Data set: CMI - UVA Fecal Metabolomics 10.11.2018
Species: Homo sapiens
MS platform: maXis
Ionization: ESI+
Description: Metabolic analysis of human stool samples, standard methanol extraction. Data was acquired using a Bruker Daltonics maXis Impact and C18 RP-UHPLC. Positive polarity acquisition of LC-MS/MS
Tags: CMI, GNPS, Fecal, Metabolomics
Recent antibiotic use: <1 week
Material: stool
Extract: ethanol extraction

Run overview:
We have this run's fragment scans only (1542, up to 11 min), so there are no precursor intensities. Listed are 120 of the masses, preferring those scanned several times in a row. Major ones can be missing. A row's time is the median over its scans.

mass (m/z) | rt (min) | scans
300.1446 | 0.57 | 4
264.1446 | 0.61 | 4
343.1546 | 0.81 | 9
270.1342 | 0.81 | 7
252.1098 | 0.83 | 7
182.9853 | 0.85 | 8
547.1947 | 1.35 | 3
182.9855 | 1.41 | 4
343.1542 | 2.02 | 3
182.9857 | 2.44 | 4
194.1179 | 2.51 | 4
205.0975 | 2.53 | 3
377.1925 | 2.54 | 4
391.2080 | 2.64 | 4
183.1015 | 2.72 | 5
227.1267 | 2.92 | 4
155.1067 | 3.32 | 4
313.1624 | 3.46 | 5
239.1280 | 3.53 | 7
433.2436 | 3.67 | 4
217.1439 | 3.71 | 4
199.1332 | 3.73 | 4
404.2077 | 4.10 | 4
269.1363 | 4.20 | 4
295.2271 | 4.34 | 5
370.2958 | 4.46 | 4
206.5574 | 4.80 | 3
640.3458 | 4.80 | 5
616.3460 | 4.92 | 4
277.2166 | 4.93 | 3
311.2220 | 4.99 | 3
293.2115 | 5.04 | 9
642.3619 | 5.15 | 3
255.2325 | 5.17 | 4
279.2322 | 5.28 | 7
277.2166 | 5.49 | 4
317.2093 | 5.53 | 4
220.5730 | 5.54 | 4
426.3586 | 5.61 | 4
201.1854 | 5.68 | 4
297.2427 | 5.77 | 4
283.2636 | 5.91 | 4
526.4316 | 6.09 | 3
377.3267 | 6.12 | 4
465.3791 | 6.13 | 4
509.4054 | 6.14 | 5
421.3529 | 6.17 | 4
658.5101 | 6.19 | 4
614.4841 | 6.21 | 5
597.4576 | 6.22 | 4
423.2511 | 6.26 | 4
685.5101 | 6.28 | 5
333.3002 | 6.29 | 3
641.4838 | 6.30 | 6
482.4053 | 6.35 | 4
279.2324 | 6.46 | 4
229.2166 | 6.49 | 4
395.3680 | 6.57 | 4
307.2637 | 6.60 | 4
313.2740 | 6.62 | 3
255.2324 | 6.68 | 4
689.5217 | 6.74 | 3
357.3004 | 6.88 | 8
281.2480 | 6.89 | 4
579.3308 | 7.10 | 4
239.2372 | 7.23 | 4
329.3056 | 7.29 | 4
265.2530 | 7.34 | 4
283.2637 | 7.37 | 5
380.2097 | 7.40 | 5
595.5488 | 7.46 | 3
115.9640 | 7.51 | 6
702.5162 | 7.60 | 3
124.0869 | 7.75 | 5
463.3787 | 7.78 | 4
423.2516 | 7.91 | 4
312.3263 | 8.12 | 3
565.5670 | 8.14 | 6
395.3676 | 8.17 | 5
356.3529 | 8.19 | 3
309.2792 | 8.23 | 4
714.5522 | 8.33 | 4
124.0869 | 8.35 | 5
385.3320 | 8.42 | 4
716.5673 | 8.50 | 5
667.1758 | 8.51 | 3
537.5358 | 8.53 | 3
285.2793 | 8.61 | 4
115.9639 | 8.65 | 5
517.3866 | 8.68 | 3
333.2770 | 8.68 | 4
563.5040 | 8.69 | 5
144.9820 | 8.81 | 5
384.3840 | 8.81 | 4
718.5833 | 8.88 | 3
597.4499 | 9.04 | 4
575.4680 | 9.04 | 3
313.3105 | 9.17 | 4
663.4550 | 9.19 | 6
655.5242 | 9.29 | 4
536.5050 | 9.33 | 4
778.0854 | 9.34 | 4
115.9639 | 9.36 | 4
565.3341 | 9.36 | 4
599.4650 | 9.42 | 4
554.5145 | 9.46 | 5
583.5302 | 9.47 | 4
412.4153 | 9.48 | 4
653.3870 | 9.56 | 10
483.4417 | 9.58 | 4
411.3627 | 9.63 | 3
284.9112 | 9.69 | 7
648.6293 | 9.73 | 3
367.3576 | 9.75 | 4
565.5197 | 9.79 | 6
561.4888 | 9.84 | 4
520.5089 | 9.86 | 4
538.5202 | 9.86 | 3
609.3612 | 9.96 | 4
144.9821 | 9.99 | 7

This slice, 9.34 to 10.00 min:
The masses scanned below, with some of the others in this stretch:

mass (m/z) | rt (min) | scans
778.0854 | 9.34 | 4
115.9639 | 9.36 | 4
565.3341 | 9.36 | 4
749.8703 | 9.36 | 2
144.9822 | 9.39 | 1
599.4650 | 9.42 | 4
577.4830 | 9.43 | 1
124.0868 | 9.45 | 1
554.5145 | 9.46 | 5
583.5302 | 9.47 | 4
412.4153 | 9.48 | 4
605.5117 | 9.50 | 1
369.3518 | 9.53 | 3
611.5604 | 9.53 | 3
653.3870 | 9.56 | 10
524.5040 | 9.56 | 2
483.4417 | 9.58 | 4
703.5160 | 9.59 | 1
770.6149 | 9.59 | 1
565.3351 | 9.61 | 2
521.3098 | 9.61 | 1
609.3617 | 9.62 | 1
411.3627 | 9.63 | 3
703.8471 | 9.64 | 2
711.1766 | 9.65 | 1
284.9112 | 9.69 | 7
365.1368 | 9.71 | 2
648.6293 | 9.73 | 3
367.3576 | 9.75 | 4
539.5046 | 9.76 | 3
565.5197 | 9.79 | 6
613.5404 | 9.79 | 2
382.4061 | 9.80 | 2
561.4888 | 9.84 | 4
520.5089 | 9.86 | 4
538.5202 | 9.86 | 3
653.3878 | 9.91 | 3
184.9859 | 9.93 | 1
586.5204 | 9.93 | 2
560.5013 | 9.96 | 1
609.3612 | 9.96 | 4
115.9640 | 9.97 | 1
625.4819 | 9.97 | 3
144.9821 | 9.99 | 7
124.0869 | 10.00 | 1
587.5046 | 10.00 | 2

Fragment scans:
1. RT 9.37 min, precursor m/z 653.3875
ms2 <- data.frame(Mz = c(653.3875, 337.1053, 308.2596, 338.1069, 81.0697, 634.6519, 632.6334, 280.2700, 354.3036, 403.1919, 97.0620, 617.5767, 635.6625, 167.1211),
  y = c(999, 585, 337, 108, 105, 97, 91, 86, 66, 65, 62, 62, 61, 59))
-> Low-mass fragments fit 81.0697 C6H9+. No confident formula. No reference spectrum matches.

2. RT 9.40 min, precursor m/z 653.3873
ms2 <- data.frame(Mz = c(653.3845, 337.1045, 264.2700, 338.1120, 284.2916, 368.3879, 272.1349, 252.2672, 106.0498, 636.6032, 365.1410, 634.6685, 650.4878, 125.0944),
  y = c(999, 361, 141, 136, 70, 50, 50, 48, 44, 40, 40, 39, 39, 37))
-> Low-mass fragments fit 106.0498 C3H8NO3+. No confident formula. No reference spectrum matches.

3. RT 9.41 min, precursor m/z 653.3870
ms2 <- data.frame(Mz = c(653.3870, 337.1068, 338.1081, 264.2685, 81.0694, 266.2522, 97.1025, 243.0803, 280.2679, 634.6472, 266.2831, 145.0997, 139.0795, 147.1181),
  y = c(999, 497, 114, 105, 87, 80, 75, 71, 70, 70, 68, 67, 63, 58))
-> Low-mass fragments fit 81.0694 C6H9+. No confident formula. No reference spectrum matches.

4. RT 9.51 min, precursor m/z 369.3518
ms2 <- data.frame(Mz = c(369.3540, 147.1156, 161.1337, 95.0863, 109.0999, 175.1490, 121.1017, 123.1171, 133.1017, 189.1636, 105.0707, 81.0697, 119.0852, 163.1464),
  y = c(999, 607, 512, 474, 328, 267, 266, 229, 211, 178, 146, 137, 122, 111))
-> Low-mass fragments fit 123.1171 C9H15+, 119.0852 C9H11+, 81.0697 C6H9+. No confident formula. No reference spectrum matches.

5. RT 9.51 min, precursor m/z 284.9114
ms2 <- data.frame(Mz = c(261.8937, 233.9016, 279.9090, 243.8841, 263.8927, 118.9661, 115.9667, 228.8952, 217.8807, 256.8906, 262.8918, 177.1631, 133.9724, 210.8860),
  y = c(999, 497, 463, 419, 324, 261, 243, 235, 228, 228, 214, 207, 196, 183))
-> Likely inorganic or metal-containing ion.

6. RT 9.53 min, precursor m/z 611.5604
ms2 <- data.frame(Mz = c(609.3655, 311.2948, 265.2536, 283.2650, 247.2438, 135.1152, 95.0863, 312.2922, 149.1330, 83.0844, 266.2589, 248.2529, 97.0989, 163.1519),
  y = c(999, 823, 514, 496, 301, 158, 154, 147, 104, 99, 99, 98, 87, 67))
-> Ion formula probably C38H75O5+. Another ion of the same compound would help confirm this.

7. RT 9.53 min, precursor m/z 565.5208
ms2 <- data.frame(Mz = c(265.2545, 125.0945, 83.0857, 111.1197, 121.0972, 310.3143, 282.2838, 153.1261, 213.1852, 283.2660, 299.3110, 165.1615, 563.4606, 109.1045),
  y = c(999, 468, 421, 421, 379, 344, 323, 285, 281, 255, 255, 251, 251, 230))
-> The ion is C36H69O4+. This scan alone may not settle the call.

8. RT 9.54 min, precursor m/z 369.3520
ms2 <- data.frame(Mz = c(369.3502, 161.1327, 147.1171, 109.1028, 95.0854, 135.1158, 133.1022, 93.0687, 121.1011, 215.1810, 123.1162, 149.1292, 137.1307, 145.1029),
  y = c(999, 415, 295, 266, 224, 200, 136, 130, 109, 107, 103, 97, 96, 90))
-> The ion is C27H45+.

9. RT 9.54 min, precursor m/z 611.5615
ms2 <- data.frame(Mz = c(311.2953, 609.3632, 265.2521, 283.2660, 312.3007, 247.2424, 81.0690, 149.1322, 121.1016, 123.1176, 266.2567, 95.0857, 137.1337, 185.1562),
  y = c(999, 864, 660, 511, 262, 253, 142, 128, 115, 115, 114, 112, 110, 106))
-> The ion is C38H75O5+. Another ion of the same compound would help confirm this.
Annotated peaks:
  81.0690 C6H9+
  95.0857 C7H11+
  121.1016 C9H13+
  123.1176 C9H15+
  149.1322 C11H17+
  247.2424 C18H31+
  265.2521 C18H33O+
  311.2953 C20H39O2+

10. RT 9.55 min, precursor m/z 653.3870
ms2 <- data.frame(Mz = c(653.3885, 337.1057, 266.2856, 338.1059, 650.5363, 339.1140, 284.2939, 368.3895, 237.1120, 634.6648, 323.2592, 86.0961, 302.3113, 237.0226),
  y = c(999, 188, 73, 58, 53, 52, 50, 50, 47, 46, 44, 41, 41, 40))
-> Low-mass fragments fit 86.0961 C5H12N+. Often a marker: 86.0961 (leucine or isoleucine immonium); isomers are possible. No confident formula. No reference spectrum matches.

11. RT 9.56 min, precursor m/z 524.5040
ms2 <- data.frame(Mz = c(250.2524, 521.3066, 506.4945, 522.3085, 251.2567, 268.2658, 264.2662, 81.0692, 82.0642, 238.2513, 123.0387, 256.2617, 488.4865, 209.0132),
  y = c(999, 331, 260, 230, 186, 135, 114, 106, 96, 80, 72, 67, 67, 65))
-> Ion C33H66NO3+, likely [M+H]+ of C33H65NO3; structure open. Class: Sphingolipids.
Annotated peaks:
  81.0692 C6H9+
  82.0642 C5H8N+
  250.2524 C17H32N+
  506.4945 C33H64NO2+ (loss of H2O)

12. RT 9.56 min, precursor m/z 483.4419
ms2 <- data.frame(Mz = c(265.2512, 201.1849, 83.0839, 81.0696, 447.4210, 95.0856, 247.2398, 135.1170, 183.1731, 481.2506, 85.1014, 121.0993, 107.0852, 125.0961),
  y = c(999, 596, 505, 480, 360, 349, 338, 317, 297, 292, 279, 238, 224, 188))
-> Ion formula probably C30H59O4+.

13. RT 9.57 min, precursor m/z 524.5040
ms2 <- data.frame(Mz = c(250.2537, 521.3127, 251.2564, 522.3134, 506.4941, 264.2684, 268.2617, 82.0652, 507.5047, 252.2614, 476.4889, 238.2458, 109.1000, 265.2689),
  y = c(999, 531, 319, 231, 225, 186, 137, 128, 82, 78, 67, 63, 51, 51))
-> Ion C33H66NO3+, likely [M+H]+ of C33H65NO3; structure open. This scan alone may not settle the call.
Annotated peaks:
  82.0652 C5H8N+
  250.2537 C17H32N+
  264.2684 C18H34N+
  506.4941 C33H64NO2+ (loss of H2O)

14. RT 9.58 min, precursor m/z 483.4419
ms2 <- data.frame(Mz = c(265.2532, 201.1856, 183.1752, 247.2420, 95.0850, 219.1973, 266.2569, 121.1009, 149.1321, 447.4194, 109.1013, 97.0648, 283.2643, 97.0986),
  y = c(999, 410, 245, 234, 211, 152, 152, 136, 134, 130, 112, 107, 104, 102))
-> [M+H]+ of C30H58O4; a weak lead is 12-dodecanoyloxyoctadecanoic acid, CCCCCCCCCCCC(=O)OC(CCCCCC)CCCCCCCCCCC(=O)O or something close to it.
Structure candidates for C30H58O4 [M+H]+, most likely first:
  0.10 FAHFA 30:0, CCCCCCCCCCCC(=O)OC(CCCCCCCCC)CCCCCCCC(=O)O
  0.10 12-dodecanoyloxyoctadecanoic acid, CCCCCCCCCCCC(=O)OC(CCCCCC)CCCCCCCCCCC(=O)O
  0.04 10-dodecanoyloxyoctadecanoic acid, CCCCCCCCCCCC(=O)OC(CCCCCCCC)CCCCCCCCC(=O)O
  0.76 not listed
Annotated peaks:
  95.0850 C7H11+
  97.0648 C6H9O+
  109.1013 C8H13+
  121.1009 C9H13+
  149.1321 C11H17+
  183.1752 C12H23O+
  201.1856 C12H25O2+
  247.2420 C18H31+
  265.2532 C18H33O+
  447.4194 C30H55O2+ (loss of 2 H2O)

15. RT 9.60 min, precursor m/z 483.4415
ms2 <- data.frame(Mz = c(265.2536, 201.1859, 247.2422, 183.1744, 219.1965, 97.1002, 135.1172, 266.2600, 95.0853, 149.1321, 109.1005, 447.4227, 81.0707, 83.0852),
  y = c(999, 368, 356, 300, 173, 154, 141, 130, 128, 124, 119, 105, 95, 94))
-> The ion is C30H59O4+.

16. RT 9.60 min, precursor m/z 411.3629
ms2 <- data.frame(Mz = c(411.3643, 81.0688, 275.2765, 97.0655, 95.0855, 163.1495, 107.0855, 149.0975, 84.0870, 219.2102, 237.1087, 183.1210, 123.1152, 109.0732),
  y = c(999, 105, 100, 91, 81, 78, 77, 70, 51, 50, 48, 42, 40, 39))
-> Ion formula probably C29H47O+. This scan alone may not settle the call.

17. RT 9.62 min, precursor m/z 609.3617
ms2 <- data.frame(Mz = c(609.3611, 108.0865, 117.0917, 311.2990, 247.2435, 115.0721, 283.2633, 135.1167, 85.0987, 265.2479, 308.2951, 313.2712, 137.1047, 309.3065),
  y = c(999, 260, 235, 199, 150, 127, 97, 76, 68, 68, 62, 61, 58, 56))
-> Low-mass fragments fit 135.1167 C10H15+. No confident formula. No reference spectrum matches.

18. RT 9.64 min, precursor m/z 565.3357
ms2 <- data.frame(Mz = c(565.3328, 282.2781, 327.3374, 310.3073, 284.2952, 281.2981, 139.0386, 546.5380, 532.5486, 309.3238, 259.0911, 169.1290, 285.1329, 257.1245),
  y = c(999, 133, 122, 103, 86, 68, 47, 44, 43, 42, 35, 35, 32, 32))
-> Low-mass fragments fit 139.0386 C7H7O3+. No confident formula. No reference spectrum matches.

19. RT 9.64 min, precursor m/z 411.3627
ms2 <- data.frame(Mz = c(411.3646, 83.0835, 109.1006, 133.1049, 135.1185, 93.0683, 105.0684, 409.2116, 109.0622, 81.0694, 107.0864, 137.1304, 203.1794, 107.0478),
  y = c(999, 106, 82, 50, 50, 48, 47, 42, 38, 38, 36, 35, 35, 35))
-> Low-mass fragments fit 81.0694 C6H9+. No confident formula. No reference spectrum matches.

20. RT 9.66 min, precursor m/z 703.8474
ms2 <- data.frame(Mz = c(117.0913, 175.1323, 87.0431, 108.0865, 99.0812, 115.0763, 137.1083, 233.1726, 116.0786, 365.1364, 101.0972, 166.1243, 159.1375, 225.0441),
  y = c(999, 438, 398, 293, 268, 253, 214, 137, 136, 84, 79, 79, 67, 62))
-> Low-mass fragments fit 159.1375 C9H19O2+, 117.0913 C6H13O2+. No confident formula. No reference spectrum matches.

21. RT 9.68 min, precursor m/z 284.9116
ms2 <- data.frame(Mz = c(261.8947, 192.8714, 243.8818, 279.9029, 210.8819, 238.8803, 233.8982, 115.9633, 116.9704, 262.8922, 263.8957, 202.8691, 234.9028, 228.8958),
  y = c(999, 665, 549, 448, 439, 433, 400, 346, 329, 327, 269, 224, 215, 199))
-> Likely inorganic or metal-containing ion.

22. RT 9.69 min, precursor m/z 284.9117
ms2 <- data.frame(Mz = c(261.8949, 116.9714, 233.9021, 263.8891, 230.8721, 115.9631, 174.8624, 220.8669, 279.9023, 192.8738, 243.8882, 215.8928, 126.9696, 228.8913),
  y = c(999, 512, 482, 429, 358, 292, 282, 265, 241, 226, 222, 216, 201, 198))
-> Likely inorganic or metal-containing ion.

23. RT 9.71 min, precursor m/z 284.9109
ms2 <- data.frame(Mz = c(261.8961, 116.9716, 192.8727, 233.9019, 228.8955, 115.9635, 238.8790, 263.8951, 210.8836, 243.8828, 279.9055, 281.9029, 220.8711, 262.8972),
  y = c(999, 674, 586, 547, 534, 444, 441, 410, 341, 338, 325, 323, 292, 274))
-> Likely inorganic or metal-containing ion.

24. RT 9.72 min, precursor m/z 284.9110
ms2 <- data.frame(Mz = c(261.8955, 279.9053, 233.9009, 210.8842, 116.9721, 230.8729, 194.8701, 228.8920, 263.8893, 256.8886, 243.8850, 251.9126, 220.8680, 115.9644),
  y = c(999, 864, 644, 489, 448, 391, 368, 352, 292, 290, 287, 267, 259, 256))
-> Likely inorganic or metal-containing ion.

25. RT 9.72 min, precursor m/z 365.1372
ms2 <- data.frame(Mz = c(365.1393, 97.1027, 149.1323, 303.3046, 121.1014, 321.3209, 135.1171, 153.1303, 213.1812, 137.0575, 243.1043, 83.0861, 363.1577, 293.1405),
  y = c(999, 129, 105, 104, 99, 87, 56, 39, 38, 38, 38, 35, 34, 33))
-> Low-mass fragments fit 149.1323 C11H17+, 135.1171 C10H15+, 121.1014 C9H13+. No confident formula. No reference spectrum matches.

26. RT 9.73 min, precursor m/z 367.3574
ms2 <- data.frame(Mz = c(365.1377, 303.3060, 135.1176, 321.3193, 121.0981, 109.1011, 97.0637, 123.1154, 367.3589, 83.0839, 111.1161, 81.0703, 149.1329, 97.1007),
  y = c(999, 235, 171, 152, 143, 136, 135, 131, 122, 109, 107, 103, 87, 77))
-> Low-mass fragments fit 149.1329 C11H17+, 109.1011 C8H13+, 81.0703 C6H9+. No confident formula. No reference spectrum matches.

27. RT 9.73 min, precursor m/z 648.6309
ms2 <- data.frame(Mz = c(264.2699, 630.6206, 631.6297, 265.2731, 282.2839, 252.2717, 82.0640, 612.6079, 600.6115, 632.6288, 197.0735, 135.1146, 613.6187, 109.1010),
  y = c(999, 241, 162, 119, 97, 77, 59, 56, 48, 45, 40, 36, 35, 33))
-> The ion is C42H82NO3+. This scan alone may not settle the call.

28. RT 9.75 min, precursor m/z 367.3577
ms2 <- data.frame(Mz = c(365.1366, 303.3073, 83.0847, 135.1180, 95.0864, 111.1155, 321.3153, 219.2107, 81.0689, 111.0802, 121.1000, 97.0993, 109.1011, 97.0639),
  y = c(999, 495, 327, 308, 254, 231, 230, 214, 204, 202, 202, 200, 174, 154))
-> Losses from the precursor: C2H6O to 321.3153. Low-mass fragments fit 111.0802 C7H11O+, 109.1011 C8H13+. No confident formula. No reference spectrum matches.

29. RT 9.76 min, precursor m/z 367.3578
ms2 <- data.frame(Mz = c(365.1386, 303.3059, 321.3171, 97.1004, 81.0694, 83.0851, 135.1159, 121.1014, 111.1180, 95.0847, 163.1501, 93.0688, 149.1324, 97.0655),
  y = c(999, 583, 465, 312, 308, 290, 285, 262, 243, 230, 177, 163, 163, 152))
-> The ion is C24H47O2+.

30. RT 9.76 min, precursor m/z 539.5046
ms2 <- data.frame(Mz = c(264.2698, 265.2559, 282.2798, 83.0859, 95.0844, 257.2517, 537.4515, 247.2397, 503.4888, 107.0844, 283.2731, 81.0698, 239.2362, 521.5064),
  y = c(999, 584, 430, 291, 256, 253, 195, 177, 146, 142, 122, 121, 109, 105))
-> The ion is C34H67O4+. This scan alone may not settle the call. Much of the strong signal is not assigned to this ion.

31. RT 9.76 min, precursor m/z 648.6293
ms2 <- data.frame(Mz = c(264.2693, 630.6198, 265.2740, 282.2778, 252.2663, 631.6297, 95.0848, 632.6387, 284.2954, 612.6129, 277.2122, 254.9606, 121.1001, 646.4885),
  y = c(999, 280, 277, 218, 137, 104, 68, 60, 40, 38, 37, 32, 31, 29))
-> Cer 18:1;O2/24:1, C42H81NO3, [M+H]+; ceramide by its class-specific fragments. Double-bond positions are not determined.
Annotated peaks:
  95.0848 C7H11+
  264.2693 C18H34N+
  630.6198 C42H80NO2+ (loss of H2O)

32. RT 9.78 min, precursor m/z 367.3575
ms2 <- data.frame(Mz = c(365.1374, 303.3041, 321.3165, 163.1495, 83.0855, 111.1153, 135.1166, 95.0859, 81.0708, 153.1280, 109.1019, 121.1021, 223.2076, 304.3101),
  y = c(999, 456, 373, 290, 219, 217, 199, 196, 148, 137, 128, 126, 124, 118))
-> The ion is C24H47O2+.

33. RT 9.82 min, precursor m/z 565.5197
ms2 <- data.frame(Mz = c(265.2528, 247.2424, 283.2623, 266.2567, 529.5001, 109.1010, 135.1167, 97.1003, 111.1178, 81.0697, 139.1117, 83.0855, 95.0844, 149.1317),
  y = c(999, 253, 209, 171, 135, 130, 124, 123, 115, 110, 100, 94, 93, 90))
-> The ion is C36H69O4+. Class: Fatty Acyls.
Annotated peaks:
  81.0697 C6H9+
  83.0855 C6H11+
  97.1003 C7H13+
  109.1010 C8H13+
  111.1178 C8H15+
  135.1167 C10H15+
  139.1117 C9H15O+
  149.1317 C11H17+
  247.2424 C18H31+
  265.2528 C18H33O+
  283.2623 C18H35O2+

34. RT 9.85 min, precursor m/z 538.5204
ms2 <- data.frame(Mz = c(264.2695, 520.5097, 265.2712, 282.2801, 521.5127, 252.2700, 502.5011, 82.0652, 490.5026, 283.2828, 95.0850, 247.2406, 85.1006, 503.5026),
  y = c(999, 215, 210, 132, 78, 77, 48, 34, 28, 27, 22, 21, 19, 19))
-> [M+H]+ of Cer 18:1;O2/16:0, C34H67NO3 (rule-based lipid annotation).
Annotated peaks:
  264.2695 C18H34N+
  520.5097 C34H66NO2+ (loss of H2O)

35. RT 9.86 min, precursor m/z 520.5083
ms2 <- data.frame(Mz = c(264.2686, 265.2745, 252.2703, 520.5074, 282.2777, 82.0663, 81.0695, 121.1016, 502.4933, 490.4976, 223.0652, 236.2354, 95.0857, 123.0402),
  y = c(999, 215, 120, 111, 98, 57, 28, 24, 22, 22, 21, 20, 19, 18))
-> Elutes with scan 34, and the two masses fit one molecule, C34H67NO3, as [M+H]+ there and [M+H-H2O]+ here. So this ion is probably C34H66NO2+.
Annotated peaks:
  264.2686 C18H34N+
  520.5074 C34H66NO2+ precursor

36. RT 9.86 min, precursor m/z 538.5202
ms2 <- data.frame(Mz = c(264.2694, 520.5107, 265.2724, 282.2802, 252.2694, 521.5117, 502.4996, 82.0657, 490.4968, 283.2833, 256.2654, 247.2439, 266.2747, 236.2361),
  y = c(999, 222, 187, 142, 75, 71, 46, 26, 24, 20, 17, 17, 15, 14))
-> Level 3: Cer 18:1;O2/16:0 | C34H67NO3 | [M+H]+.
Annotated peaks:
  252.2694 C17H34N+
  264.2694 C18H34N+
  502.4996 C34H64NO+ (loss of 2 H2O)

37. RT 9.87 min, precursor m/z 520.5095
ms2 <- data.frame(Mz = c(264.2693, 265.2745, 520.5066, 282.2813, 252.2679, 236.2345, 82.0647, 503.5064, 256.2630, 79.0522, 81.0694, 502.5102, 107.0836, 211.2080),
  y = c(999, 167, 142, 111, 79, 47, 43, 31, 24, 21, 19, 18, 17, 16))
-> Elutes with scan 34, and the two masses fit one molecule, C34H67NO3, as [M+H]+ there and [M+H-H2O]+ here. The ion is then C34H66NO2+.
Annotated peaks:
  82.0647 C5H8N+
  252.2679 C17H34N+
  264.2693 C18H34N+
  520.5066 C34H66NO2+ precursor

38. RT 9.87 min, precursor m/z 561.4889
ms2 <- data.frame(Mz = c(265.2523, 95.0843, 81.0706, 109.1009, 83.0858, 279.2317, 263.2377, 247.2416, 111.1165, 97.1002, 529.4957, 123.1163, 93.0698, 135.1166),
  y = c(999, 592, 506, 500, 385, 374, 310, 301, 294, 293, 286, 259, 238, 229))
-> The ion is C36H65O4+.
Annotated peaks:
  81.0706 C6H9+
  83.0858 C6H11+
  93.0698 C7H9+
  97.1002 C7H13+
  109.1009 C8H13+
  111.1165 C8H15+
  123.1163 C9H15+
  135.1166 C10H15+
  247.2416 C18H31+
  263.2377 C18H31O+
  265.2523 C18H33O+
  279.2317 C18H31O2+

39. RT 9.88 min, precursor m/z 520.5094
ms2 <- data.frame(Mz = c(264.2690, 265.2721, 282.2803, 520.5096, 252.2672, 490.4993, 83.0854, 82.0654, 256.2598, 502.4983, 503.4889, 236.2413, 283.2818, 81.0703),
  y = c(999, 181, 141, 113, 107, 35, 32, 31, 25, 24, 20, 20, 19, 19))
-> Appears at about the same time as scan 34, and together they fit one molecule, C34H67NO3, as [M+H]+ there and [M+H-H2O]+ here. That would make the ion C34H66NO2+.
Annotated peaks:
  264.2690 C18H34N+
  520.5096 C34H66NO2+ precursor

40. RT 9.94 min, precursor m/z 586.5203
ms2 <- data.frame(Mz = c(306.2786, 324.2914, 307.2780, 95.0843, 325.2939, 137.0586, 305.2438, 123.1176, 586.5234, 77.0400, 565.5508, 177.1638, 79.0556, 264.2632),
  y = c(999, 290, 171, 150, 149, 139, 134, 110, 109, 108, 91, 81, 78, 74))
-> The ion is C38H68NO3+. This scan alone may not settle the call.

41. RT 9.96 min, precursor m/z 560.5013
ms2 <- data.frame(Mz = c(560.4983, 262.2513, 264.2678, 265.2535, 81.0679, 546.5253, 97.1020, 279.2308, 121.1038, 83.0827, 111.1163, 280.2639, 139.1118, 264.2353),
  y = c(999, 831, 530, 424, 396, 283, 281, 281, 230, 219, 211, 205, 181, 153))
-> A weak lead: Cer 34:1;O2, C34H67NO3, [M+Na]+. Another ion of the same compound would help confirm this.
Annotated peaks:
  97.1020 C7H13+
  111.1163 C8H15+
  139.1118 C9H15O+
  262.2513 C16H33NNa+
  264.2678 C18H34N+
  265.2535 C18H33O+
  279.2308 C18H31O2+
  280.2639 C18H34NO+
  560.4983 C34H67NNaO3+ precursor

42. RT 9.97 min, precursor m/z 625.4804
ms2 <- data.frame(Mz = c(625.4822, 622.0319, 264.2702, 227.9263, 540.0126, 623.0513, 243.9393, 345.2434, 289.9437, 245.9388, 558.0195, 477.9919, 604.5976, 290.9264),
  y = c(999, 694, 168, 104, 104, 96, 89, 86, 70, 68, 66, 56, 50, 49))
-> No confident formula. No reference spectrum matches.

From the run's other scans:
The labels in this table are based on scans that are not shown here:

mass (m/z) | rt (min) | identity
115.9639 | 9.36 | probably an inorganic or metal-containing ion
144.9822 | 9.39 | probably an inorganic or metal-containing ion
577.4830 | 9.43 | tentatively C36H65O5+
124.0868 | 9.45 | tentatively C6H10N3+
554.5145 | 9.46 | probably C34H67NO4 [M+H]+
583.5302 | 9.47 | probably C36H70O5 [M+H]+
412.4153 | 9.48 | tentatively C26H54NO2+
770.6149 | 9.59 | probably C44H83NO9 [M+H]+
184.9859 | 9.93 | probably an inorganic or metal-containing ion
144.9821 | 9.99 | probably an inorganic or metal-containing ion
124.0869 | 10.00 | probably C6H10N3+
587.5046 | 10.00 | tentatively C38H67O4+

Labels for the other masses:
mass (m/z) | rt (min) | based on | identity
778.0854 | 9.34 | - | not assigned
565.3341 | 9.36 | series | probably an ethoxylated polymer, one of a series 44.026 Da apart in neutral mass
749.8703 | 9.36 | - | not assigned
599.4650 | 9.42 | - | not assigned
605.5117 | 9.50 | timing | probably [M+Na]+ of the molecule that gives 583.5302 (C36H70O5)
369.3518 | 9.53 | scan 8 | probably C27H45+
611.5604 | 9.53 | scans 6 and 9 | tentatively C38H75O5+
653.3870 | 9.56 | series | probably an ethoxylated polymer, one of a series 44.026 Da apart in neutral mass
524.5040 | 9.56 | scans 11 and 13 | probably C33H65NO3 [M+H]+
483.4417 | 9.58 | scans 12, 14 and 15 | tentatively 12-dodecanoyloxyoctadecanoic acid or an isomer, C30H58O4 [M+H]+
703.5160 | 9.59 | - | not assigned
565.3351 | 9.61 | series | probably an ethoxylated polymer, one of a series 44.026 Da apart in neutral mass
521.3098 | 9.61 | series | probably an ethoxylated polymer, one of a series 44.026 Da apart in neutral mass
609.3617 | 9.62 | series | probably an ethoxylated polymer, one of a series 44.026 Da apart in neutral mass
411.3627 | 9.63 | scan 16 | tentatively C29H47O+
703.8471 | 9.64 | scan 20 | not assigned
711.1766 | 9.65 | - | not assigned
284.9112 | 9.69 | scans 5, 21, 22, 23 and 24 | probably an inorganic or metal-containing ion
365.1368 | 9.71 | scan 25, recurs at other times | not assigned (perhaps background, or a peak's tail)
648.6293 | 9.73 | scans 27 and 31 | Cer 18:1;O2/24:1, C42H81NO3 [M+H]+
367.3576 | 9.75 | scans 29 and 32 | probably C24H47O2+
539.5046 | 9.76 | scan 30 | probably C34H67O4+ (the spectrum may be mixed)
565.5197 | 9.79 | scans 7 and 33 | probably C36H69O4+
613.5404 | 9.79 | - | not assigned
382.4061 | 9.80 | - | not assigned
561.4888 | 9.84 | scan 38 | C36H65O4+
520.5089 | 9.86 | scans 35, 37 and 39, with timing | probably [M+H-H2O]+ of the molecule that gives 538.5202 (Cer 18:1;O2/16:0)
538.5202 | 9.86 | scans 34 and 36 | Cer 18:1;O2/16:0, C34H67NO3 [M+H]+
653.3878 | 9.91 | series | probably an ethoxylated polymer, one of a series 44.026 Da apart in neutral mass
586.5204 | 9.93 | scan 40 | probably C38H68NO3+
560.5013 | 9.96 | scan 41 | tentatively Cer 34:1;O2, C34H67NO3 [M+Na]+
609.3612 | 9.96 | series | probably an ethoxylated polymer, one of a series 44.026 Da apart in neutral mass
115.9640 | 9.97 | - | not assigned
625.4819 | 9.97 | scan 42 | not assigned

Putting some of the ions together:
- At 9.47 min, 2 masses probably come from one molecule, C36H70O5: 583.5302 [M+H]+ and 605.5117 [M+Na]+.
- At 9.86 min, 2 masses probably come from one molecule, Cer 18:1;O2/16:0 (C34H67NO3): 538.5202 [M+H]+ and 520.5089 [M+H-H2O]+.